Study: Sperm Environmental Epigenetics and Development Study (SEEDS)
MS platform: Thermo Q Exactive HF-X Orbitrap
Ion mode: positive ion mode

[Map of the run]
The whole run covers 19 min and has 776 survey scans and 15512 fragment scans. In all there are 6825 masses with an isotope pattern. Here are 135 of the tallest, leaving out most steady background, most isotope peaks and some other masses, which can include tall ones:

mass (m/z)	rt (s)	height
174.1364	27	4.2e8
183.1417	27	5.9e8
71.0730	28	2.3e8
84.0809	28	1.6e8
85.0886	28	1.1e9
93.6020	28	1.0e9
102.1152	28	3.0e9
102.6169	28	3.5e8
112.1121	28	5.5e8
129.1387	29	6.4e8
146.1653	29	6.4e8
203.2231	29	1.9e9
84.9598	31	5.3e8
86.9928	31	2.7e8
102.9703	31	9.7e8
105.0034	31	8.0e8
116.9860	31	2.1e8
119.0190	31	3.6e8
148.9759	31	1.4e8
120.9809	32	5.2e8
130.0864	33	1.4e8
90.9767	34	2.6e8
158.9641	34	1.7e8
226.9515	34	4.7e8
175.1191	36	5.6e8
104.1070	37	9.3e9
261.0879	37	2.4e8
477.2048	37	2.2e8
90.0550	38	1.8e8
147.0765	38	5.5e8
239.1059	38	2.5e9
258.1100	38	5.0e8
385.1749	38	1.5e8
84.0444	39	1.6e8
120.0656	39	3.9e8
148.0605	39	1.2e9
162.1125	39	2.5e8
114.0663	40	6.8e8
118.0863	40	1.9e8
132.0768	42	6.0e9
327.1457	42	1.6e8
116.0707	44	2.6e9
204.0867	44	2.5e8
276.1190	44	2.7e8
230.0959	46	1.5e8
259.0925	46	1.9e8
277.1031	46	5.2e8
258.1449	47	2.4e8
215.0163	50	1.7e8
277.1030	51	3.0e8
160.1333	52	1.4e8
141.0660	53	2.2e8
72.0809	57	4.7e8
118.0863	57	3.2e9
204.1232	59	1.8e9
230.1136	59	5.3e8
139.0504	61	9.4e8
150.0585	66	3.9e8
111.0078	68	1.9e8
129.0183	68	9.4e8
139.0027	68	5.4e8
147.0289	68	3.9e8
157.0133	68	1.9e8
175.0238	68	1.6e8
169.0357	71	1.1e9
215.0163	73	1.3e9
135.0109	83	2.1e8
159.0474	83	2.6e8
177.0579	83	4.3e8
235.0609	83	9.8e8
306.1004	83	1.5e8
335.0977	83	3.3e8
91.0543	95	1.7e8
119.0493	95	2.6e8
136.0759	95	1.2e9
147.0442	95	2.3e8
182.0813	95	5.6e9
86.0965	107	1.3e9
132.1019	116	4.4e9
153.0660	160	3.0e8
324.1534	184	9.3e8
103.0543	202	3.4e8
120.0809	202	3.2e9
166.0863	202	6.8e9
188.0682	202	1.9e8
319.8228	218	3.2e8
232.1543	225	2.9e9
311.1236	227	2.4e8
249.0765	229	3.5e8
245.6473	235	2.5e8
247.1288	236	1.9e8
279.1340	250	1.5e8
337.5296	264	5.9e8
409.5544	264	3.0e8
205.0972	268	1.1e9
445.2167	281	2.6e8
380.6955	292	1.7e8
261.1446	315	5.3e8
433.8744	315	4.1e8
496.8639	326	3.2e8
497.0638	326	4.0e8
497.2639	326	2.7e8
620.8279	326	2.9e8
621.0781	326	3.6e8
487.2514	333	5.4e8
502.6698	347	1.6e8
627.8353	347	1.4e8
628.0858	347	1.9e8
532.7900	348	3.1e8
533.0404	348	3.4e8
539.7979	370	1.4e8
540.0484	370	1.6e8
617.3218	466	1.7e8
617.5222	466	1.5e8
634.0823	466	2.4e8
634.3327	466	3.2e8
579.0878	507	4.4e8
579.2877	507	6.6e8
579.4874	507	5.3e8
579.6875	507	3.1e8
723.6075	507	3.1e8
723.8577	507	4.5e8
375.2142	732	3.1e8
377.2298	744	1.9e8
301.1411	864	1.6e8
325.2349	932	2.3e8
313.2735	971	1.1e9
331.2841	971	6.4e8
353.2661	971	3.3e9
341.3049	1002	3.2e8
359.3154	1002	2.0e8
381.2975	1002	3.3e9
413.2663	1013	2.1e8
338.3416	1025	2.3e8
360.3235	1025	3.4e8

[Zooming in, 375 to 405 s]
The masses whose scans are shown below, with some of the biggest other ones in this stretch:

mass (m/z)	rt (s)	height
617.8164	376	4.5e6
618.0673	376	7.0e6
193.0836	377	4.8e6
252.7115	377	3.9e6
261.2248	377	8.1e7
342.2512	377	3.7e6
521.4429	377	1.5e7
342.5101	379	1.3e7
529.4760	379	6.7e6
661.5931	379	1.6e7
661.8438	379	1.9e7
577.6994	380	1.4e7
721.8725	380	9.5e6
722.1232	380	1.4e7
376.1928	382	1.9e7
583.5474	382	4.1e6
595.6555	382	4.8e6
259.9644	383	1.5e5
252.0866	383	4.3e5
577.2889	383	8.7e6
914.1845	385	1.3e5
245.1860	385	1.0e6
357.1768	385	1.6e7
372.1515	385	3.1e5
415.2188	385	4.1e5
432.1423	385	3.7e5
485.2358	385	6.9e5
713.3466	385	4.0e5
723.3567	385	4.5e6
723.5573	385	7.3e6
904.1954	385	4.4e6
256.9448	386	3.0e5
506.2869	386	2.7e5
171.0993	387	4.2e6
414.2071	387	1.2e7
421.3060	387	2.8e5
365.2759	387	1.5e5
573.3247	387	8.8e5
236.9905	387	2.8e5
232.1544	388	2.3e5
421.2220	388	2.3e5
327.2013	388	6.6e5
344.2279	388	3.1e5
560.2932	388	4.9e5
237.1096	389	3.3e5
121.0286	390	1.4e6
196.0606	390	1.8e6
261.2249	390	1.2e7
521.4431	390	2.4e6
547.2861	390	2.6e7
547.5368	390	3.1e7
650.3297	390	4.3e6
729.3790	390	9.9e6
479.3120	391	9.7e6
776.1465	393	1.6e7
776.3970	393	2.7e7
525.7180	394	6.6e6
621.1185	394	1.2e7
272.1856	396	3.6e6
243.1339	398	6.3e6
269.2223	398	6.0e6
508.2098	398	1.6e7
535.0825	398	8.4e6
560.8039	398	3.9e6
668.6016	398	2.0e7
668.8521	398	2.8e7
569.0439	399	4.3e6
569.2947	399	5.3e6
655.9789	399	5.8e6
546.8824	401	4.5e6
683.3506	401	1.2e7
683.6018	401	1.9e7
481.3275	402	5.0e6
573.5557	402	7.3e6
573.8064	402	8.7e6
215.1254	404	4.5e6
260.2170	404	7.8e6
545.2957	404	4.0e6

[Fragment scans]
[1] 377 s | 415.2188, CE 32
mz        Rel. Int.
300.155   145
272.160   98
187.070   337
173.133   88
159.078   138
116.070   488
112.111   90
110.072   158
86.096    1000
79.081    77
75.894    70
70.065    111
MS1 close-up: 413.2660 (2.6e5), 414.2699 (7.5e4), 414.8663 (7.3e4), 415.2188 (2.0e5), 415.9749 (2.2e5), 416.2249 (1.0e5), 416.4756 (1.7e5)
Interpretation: Small ions: 173.133 C13H17+, 116.070 C5H10NO2+, 110.072 C5H8N3+, 86.096 C5H12N+, 70.065 C4H8N+. Commonly read as 110.072 (histidine immonium), 86.096 (leucine or isoleucine immonium), though other structures fit. Formula: undetermined. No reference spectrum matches.

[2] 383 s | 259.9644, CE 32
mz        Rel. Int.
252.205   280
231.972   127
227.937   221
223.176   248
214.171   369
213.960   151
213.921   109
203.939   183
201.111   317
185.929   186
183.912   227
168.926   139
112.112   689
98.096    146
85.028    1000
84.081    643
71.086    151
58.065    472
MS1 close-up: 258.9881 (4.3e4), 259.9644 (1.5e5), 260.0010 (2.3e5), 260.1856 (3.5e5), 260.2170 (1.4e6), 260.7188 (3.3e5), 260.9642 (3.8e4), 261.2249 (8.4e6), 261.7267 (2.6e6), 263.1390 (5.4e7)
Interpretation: Best ion formula, uncertain: C7H9Cl3NO3+. The spectrum may be mixed.

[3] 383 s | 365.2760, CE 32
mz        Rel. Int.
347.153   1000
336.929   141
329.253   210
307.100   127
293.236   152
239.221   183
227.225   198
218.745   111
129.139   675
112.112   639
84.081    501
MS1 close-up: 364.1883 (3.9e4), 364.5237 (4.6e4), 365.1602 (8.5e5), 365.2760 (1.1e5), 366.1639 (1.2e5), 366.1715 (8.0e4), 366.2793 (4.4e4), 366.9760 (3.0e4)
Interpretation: C16H37N4O5+; most likely C16H36N4O5 as [M+H]+. No structure assigned. Estimated probability 0.92. Likely class: Organooxygen compounds. This scan alone may not settle the call. The spectrum may be mixed.
Assigned peaks:
- 84.081 C5H10N+
- 112.112 C7H14N+
- 129.139 C7H17N2+

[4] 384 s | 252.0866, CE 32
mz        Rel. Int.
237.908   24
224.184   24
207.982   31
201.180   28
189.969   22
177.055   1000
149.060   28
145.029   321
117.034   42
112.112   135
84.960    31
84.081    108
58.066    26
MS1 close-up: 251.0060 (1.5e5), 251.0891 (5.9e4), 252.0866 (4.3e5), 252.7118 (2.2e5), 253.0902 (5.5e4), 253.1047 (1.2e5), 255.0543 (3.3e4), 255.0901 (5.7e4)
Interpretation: C12H14NO5+; most likely C12H13NO5 as [M+H]+. No structure assigned. Estimated probability 0.95.
Ranked candidates for C12H13NO5 [M+H]+:
- 0.49 N-feruloylglycine, COc1cc(C=CC(=O)NCC(=O)O)ccc1O
- 0.51 none of these
Assigned peaks:
- 84.081 C5H10N+
- 117.034 C8H5O+
- 145.029 C9H5O2+
- 177.055 C10H9O3+ (loss of C2H5NO2)

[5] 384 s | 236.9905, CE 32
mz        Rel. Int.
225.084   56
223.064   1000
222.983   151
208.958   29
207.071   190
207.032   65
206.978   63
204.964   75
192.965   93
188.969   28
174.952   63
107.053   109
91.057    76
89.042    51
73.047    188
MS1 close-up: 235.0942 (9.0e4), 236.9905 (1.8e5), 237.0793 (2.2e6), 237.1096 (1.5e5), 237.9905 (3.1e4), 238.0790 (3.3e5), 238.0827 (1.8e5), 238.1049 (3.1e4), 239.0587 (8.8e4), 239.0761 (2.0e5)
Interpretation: Likely siloxane background ion. Estimated probability 0.95. The spectrum may be mixed.

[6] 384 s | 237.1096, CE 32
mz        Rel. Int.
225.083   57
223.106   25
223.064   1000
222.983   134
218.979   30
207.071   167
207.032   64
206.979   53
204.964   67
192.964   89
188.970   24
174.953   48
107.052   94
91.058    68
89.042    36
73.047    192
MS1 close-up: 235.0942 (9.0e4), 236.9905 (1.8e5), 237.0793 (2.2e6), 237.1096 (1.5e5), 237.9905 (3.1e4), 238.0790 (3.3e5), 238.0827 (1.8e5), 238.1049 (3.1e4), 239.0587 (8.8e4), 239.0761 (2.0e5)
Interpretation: Likely siloxane background ion. Estimated probability 0.95. The spectrum may be mixed.

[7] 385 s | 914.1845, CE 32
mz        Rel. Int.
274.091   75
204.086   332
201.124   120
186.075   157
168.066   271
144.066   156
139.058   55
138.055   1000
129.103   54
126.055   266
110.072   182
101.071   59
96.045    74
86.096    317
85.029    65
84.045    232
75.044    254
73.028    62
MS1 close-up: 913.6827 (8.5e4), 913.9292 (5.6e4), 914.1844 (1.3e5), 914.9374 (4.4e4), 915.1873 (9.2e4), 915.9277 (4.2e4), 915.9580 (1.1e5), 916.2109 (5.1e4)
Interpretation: Small ions: 168.066 C8H10NO3+, 138.055 C7H8NO2+, 129.103 C6H13N2O+, 126.055 C6H8NO2+, 110.072 C5H8N3+, 101.071 C4H9N2O+, 96.045 C5H6NO+, 86.096 C5H12N+, 85.029 C4H5O2+, 84.045 C4H6NO+, 75.044 C3H7O2+, 73.028 C3H5O2+. Commonly read as 110.072 (histidine immonium), 86.096 (leucine or isoleucine immonium), 84.045 (glutamate or glutamine fragment), though other structures fit. Formula: undetermined. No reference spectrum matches. The spectrum may be mixed.

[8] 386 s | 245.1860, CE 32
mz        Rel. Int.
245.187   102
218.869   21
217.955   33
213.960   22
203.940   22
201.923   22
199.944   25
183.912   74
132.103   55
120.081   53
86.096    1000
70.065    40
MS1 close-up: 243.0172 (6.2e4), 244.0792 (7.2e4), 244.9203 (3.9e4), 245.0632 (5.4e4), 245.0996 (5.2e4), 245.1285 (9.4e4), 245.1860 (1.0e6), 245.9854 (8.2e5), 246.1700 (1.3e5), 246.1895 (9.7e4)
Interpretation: Best ion formula, uncertain: C12H25N2O3+. This scan alone may not settle the call. Estimated probability 0.81.
Assigned peaks:
- 70.065 C4H8N+
- 86.096 C5H12N+
- 120.081 C8H10N+
- 132.103 C6H14NO2+
- 245.187 C12H25N2O3+ (precursor)

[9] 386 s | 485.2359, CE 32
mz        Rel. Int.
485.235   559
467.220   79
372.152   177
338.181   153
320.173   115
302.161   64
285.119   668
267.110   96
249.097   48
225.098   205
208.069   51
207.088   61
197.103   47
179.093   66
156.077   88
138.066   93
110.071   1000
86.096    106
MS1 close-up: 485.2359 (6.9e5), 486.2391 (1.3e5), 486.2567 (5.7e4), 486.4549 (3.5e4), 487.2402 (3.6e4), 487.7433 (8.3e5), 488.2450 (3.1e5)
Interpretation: C20H33N6O8+; most likely C20H32N6O8 as [M+H]+. No structure assigned. Estimated probability 0.99. Likely class: Polypeptides.
Ranked candidates for C20H32N6O8 [M+H]+:
- 0.07 CCC(C)C(N)C(=O)NC(CO)C(=O)NC(Cc1cnc[nH]1)C(=O)NC(CCC(=O)O)C(=O)O (in silico)
- 0.03 CC(C)CC(N)C(=O)NC(CO)C(=O)NC(Cc1cnc[nH]1)C(=O)NC(CCC(=O)O)C(=O)O (in silico)
- 0.90 none of these
Assigned peaks:
- 86.096 C5H12N+
- 110.071 C5H8N3+
- 138.066 C6H8N3O+
- 156.077 C6H10N3O2+
- 179.093 C8H11N4O+
- 207.088 C9H11N4O2+
- 225.098 C9H13N4O3+
- 249.097 C10H17O7+
- 267.110 C11H15N4O4+
- 285.119 C11H17N4O5+
- 320.173 C15H22N5O3+
- 338.181 C14H28NO8+
- 372.152 C14H22N5O7+
- 485.235 C20H33N6O8+ (precursor)

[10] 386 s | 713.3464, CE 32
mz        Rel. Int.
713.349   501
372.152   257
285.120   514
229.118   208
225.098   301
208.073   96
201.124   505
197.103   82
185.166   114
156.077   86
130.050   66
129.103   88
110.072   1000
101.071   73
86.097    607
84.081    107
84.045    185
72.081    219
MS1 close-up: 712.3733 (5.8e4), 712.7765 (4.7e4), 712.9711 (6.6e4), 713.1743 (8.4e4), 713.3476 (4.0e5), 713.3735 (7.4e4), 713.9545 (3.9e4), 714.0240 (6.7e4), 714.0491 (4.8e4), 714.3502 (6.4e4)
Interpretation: Best ion formula, uncertain: C30H49N8O12+. Estimated probability 0.58. Likely class: Polypeptides. The spectrum may be mixed.
Assigned peaks:
- 72.081 C4H10N+
- 84.045 C4H6NO+
- 84.081 C5H10N+
- 86.097 C5H12N+
- 101.071 C4H9N2O+
- 110.072 C5H8N3+
- 129.103 C6H13N2O+
- 130.050 C5H8NO3+
- 156.077 C6H10N3O2+
- 201.124 C9H17N2O3+
- 208.073 C9H10N3O3+
- 229.118 C10H17N2O4+
- 285.120 C11H17N4O5+
- 372.152 C14H22N5O7+
- 713.349 C30H49N8O12+ (precursor)

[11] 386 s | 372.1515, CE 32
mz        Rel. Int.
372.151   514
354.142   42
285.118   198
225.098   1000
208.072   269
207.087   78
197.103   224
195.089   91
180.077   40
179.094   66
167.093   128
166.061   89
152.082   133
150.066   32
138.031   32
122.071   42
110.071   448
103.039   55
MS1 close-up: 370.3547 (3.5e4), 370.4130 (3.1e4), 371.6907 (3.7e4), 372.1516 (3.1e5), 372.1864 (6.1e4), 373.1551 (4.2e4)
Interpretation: Appears at about the same time as scan 9, whose fragments include this mass, so it may be a piece formed before the scan. Without that clue: Likely NC(CO)C(=O)NC(Cc1cnc[nH]1)C(=O)NC(CCC(=O)O)C(=O)O or a close isomer (C14H21N5O7, [M+H]+). Estimated probability 0.79. Likely class: Polypeptides.
Assigned peaks:
- 103.039 C4H7O3+
- 110.071 C5H8N3+
- 122.071 C6H8N3+
- 152.082 C7H10N3O+
- 166.061 C7H8N3O2+
- 167.093 C7H11N4O+
- 180.077 C8H10N3O2+
- 195.089 C8H11N4O2+
- 208.072 C9H10N3O3+
- 225.098 C9H13N4O3+
- 354.142 C14H20N5O6+ (loss of H2O)
- 372.151 C14H22N5O7+ (precursor)

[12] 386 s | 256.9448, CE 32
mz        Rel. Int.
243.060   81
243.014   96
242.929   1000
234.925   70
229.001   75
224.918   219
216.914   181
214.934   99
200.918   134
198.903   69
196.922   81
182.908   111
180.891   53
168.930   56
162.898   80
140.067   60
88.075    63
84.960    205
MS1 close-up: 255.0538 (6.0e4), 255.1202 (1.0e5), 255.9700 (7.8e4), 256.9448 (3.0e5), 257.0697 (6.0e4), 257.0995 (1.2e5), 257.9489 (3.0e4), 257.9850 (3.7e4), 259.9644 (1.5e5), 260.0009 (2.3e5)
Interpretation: Likely inorganic or metal-containing ion. Estimated probability 0.80.

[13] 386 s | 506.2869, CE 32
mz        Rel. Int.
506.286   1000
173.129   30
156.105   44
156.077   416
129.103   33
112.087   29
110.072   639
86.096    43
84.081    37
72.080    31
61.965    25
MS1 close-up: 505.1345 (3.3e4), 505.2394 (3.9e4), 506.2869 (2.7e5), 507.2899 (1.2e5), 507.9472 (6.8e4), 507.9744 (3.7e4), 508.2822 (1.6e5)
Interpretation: Best ion formula, uncertain: C26H40N3O7+. Estimated probability 0.58.
Assigned peaks:
- 72.080 C4H10N+
- 84.081 C5H10N+
- 86.096 C5H12N+
- 110.072 C5H8N3+
- 112.087 C5H10N3+
- 129.103 C6H13N2O+
- 156.077 C6H10N3O2+
- 173.129 C8H17N2O2+
- 506.286 C26H40N3O7+ (precursor)

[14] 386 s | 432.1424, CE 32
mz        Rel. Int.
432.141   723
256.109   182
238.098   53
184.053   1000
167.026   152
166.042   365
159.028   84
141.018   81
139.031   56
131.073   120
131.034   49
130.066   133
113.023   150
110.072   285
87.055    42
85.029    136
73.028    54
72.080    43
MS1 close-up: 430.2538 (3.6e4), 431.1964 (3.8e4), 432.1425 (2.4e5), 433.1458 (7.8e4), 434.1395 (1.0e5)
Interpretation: C19H27ClNO8+; most likely C19H26ClNO8 as [M+H]+. No structure assigned. Estimated probability 0.87. Likely class: Organooxygen compounds.
Ranked candidates for C19H26ClNO8 [M+H]+:
- 0.16 CC(NC(C)(C)COC1OC(C(=O)O)C(O)C(O)C1O)C(=O)c1cccc(Cl)c1 (in silico)
- 0.16 CC1NC(C)(C)COC1(OC1OC(C(=O)O)C(O)C(O)C1O)c1cccc(Cl)c1
- 0.68 none of these
Assigned peaks:
- 72.080 C4H10N+
- 73.028 C3H5O2+
- 85.029 C4H5O2+
- 113.023 C5H5O3+
- 130.066 C9H8N+
- 131.034 C5H7O4+
- 131.073 C9H9N+•
- 139.031 C8H8Cl+
- 141.018 C6H5O4+
- 166.042 C9H9ClN+
- 167.026 C9H8ClO+
- 184.053 C9H11ClNO+
- 256.109 C13H19ClNO2+
- 432.141 C19H27ClNO8+ (precursor)

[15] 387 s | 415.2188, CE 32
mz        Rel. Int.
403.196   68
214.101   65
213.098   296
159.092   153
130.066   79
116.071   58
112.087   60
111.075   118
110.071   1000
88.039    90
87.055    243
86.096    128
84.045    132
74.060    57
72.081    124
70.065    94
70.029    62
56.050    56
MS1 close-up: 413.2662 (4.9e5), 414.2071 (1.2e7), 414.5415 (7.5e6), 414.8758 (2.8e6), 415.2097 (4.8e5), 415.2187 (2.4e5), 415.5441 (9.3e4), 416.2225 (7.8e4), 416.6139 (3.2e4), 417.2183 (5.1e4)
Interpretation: C18H31N4O7+; most likely C18H30N4O7 as [M+H]+. No structure assigned. This scan alone may not settle the call. Estimated probability 0.93. The spectrum may be mixed.
Assigned peaks:
- 56.050 C3H6N+
- 70.029 C3H4NO+
- 70.065 C4H8N+
- 72.081 C4H10N+
- 74.060 C3H8NO+
- 84.045 C4H6NO+
- 86.096 C5H12N+
- 87.055 C3H7N2O+
- 88.039 C3H6NO2+
- 110.071 C5H8N3+
- 112.087 C5H10N3+
- 116.071 C5H10NO2+
- 130.066 C9H8N+
- 159.092 C10H11N2+
- 213.098 C8H13N4O3+

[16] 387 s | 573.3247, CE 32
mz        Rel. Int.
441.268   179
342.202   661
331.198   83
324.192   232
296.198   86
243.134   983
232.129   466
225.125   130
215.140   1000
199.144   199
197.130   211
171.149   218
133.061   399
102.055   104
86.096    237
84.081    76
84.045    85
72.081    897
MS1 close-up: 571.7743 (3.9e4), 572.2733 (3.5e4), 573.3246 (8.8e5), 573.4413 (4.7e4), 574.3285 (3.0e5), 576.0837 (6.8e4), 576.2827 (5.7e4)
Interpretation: C25H45N6O9+; most likely C25H44N6O9 as [M+H]+. No structure assigned. Estimated probability 1.00. Likely class: Carboxylic acids and derivatives.
Ranked candidates for C25H44N6O9 [M+H]+:
- 0.15 CC(C)CC(NC(=O)C(N)CCC(=O)O)C(=O)NC(C(=O)NC(C(=O)NC(CC(N)=O)C(=O)O)C(C)C)C(C)C (in silico)
- 0.85 none of these
Assigned peaks:
- 72.081 C4H10N+
- 84.045 C4H6NO+
- 84.081 C5H10N+
- 86.096 C5H12N+
- 102.055 C4H8NO2+
- 133.061 C4H9N2O3+
- 171.149 C9H19N2O+
- 197.130 C10H17N2O2+
- 199.144 C10H19N2O2+
- 215.140 C10H19N2O3+
- 232.129 C9H18N3O4+
- 243.134 C11H19N2O4+
- 324.192 C16H26N3O4+
- 331.198 C14H27N4O5+
- 342.202 C16H28N3O5+
- 441.268 C16H37N6O8+

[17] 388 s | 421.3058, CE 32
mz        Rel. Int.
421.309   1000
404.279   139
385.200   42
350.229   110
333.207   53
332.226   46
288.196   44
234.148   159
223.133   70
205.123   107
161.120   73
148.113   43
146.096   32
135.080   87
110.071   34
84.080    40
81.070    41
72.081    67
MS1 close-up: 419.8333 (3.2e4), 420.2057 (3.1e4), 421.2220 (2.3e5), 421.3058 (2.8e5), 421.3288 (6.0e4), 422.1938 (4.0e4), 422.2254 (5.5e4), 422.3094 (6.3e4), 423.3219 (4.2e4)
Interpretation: Best ion formula, uncertain: C24H41N2O4+. Estimated probability 0.82. The spectrum may be mixed.
Assigned peaks:
- 72.081 C4H10N+
- 81.070 C6H9+
- 84.080 C5H10N+
- 135.080 C9H11O+
- 146.096 C10H12N+
- 148.113 C10H14N+
- 161.120 C11H15N+•
- 205.123 C13H17O2+
- 223.133 C13H19O3+
- 234.148 C14H20NO2+
- 288.196 C18H26NO2+
- 333.207 C20H29O4+ (loss of C4H12N2)
- 404.279 C24H38NO4+ (loss of NH3)
- 421.309 C24H41N2O4+ (precursor)

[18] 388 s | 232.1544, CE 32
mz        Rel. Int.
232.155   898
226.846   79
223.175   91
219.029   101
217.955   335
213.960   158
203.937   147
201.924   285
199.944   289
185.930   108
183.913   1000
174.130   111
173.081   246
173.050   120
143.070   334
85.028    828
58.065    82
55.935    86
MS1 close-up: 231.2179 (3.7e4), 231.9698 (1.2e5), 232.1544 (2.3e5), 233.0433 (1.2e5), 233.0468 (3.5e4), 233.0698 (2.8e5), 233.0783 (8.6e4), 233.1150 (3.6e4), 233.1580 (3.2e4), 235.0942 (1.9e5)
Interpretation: Best ion formula, uncertain: C11H22NO4+. The call may need more than this one scan. Much of the strong signal is not assigned to this ion.

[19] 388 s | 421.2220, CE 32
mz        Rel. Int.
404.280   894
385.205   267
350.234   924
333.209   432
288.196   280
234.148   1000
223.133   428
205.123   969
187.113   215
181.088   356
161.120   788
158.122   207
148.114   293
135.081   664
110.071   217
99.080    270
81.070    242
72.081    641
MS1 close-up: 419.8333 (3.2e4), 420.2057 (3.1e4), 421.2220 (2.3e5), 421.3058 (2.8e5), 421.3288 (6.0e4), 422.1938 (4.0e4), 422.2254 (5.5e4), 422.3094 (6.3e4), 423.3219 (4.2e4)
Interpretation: Small ions: 135.081 C9H11O+, 81.070 C6H9+, 72.081 C4H10N+. Formula: undetermined. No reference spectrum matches. The spectrum may be mixed.

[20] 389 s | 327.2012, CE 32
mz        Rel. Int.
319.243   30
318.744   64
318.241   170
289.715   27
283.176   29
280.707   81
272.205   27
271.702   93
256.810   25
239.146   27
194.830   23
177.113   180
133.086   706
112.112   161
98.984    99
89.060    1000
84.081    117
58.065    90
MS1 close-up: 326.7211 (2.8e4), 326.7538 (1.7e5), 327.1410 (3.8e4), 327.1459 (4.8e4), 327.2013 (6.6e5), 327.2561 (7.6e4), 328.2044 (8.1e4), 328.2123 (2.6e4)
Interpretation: Small ions: 133.086 C6H13O3+, 112.112 C7H14N+, 89.060 C4H9O2+, 84.081 C5H10N+, 58.065 C3H8N+. Commonly read as 133.086 (polyethylene glycol unit), 89.060 (polyethylene glycol unit), though other structures fit. Formula: undetermined. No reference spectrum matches.

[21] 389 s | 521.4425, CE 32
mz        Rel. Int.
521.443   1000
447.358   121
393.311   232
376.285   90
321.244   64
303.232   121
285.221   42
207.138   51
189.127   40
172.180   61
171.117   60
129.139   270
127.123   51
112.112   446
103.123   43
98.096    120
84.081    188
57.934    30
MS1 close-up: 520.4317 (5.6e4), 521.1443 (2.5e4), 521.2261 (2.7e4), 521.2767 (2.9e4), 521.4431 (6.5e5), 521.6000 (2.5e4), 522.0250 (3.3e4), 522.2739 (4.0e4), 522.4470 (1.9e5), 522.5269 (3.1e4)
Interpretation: Candidate ion formulas, none certain: C30H57N4O3+, score 0.56. If right, neutral C30H56N4O3, [M+H]+. Assuming C30H57N4O3+: peaks explained: 447.358 C27H47N2O3+, 393.311 C23H41N2O3+, 376.285 C23H38NO3+, 321.244 C20H33O3+, 303.232 C20H31O2+, 285.221 C20H29O+, 207.138 C13H19O2+, 189.127 C13H17O+, 172.180 C9H22N3+, 171.117 C13H15+, 129.139 C7H17N2+, 127.123 C7H15N2+, 112.112 C7H14N+, 103.123 C5H15N2+, 98.096 C6H12N+, 84.081 C5H10N+. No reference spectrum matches.

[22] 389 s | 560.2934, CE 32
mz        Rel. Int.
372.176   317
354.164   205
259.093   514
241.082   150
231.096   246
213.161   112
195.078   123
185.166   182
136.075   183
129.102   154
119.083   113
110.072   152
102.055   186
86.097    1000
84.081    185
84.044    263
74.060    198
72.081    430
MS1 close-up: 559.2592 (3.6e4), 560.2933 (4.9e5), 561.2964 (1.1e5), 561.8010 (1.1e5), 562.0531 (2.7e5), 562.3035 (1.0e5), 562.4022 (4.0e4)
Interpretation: C24H42N5O10+; most likely C24H41N5O10 as [M+H]+. No structure assigned. Estimated probability 0.92.
Assigned peaks:
- 72.081 C4H10N+
- 74.060 C3H8NO+
- 84.044 C4H6NO+
- 84.081 C5H10N+
- 86.097 C5H12N+
- 102.055 C4H8NO2+
- 110.072 C5H8N3+
- 129.102 C6H13N2O+
- 136.075 C8H10NO+
- 185.166 C10H21N2O+
- 231.096 C7H13N5O4+•
- 241.082 C10H13N2O5+
- 259.093 C10H15N2O6+
- 372.176 C16H26N3O7+

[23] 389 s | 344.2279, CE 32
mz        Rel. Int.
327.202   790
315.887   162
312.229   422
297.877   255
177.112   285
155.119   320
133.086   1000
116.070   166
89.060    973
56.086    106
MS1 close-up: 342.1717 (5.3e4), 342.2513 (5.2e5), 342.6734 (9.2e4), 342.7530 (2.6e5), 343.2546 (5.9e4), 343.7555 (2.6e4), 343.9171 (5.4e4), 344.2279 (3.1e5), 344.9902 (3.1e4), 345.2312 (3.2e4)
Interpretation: heptaethylene glycol, OCCOCCOCCOCCOCCOCCOCCO; C14H30O8, [M+NH4]+. No standard was run. Estimated probability 0.91.
Ranked candidates for C14H30O8 [M+NH4]+:
- 0.91 heptaethylene glycol, OCCOCCOCCOCCOCCOCCOCCO
- 0.09 none of these
Assigned peaks:
- 89.060 C4H9O2+
- 133.086 C6H13O3+
- 177.112 C8H17O4+
- 327.202 C14H31O8+ (loss of NH3)

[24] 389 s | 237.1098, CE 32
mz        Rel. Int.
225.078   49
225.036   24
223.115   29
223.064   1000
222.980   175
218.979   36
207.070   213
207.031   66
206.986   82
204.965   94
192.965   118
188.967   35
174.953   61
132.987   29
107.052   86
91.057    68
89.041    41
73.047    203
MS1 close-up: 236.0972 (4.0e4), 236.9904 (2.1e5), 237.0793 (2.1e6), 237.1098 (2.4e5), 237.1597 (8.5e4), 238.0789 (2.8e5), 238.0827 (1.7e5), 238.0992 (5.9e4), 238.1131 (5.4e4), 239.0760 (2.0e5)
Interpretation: Likely siloxane background ion. Estimated probability 0.95. The spectrum may be mixed.

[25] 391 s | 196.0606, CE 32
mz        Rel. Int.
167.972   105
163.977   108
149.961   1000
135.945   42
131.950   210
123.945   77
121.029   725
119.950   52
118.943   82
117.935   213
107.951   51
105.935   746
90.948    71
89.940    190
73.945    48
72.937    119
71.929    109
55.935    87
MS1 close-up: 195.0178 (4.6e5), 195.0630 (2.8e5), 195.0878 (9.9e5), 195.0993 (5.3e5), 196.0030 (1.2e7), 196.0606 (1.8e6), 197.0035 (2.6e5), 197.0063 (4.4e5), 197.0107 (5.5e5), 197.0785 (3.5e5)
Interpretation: Composition C9H10NO4+; not identified further. Much of the strong signal is not assigned to this ion. The spectrum may be mixed.

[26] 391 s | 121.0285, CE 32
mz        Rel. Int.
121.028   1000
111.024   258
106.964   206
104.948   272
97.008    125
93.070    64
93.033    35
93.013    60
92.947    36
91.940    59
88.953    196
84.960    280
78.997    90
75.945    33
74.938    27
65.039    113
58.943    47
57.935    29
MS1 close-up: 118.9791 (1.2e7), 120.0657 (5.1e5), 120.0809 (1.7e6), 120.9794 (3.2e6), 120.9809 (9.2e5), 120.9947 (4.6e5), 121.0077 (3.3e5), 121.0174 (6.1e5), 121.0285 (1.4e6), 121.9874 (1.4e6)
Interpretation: Composition C7H5O2+; not identified further. Possibly formed in the source. Much of the strong signal is not assigned to this ion. The spectrum may be mixed.

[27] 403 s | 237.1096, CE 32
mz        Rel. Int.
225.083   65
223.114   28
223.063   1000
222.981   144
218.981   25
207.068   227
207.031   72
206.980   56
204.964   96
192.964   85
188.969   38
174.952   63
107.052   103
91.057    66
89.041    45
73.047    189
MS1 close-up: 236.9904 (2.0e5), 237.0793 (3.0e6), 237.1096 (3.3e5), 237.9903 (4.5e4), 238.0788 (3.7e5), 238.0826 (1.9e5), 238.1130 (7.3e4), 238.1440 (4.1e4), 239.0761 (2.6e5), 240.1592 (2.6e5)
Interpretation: Likely siloxane background ion. Estimated probability 0.95. The spectrum may be mixed.

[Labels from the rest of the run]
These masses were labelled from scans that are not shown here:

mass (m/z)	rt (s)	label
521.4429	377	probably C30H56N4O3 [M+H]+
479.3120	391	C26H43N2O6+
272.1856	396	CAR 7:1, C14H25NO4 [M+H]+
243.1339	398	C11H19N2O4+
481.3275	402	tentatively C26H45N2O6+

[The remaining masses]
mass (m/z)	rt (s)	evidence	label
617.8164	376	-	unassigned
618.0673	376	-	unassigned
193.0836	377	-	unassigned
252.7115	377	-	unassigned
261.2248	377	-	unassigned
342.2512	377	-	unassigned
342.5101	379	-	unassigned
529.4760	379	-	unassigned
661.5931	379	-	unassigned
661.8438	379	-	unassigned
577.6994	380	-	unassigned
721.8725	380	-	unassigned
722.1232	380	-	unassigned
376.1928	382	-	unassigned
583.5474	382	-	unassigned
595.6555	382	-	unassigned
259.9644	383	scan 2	tentatively C7H9Cl3NO3+ (the spectrum may be mixed)
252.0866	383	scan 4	probably C12H13NO5 [M+H]+
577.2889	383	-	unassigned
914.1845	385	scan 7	unassigned
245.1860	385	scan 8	tentatively C12H25N2O3+
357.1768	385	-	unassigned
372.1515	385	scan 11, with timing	likely NC(CO)C(=O)NC(Cc1cnc[nH]1)C(=O)NC(CCC(=O)O)C(=O)O or an isomer, C14H21N5O7 [M+H]+, though it may just be an in-source fragment of the molecule that gives 485.2358 (C20H32N6O8)
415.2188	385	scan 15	probably C18H30N4O7 [M+H]+ (the spectrum may be mixed)
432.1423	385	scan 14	probably C19H26ClNO8 [M+H]+
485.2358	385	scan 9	probably C20H32N6O8 [M+H]+
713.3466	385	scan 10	tentatively C30H49N8O12+ (the spectrum may be mixed)
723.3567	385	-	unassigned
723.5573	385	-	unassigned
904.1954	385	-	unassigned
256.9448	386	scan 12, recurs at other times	probably an inorganic or metal-containing ion (perhaps background, or a peak's tail)
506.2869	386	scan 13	tentatively C26H40N3O7+
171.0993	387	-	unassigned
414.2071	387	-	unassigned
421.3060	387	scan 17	tentatively C24H41N2O4+ (the spectrum may be mixed)
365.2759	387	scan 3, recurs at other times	probably C16H36N4O5 [M+H]+ (the spectrum may be mixed) (perhaps background, or a peak's tail)
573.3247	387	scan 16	probably C25H44N6O9 [M+H]+
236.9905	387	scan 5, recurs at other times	probably a siloxane background ion (perhaps background, or a peak's tail)
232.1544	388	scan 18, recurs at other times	tentatively C11H22NO4+ (the spectrum may be mixed) (perhaps background, or a peak's tail)
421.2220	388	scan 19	unassigned
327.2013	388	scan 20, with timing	probably [M+H]+ of the molecule that gives 344.2279 (heptaethylene glycol), usually a lab contaminant
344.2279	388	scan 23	heptaethylene glycol, C14H30O8 [M+NH4]+, usually a lab contaminant
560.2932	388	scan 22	probably C24H41N5O10 [M+H]+
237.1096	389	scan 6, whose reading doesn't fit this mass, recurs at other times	unassigned (perhaps background, or a peak's tail)
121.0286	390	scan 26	probably C7H5O2+ (the spectrum may be mixed)
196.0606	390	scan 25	probably C9H10NO4+ (the spectrum may be mixed)
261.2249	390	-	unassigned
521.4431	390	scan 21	unassigned
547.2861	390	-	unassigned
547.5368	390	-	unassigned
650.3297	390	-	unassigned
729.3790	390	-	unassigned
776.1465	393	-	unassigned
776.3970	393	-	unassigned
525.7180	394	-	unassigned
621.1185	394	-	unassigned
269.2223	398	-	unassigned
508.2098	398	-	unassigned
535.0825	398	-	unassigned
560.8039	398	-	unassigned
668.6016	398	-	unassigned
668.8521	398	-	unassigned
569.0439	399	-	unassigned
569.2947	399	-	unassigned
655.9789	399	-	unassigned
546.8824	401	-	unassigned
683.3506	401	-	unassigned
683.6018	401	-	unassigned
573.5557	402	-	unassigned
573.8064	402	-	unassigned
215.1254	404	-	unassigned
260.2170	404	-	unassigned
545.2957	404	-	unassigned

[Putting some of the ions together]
- At 388 s, 2 masses probably come from one molecule, heptaethylene glycol (C14H30O8), usually a lab contaminant: 344.2279 [M+NH4]+ and 327.2013 [M+H]+.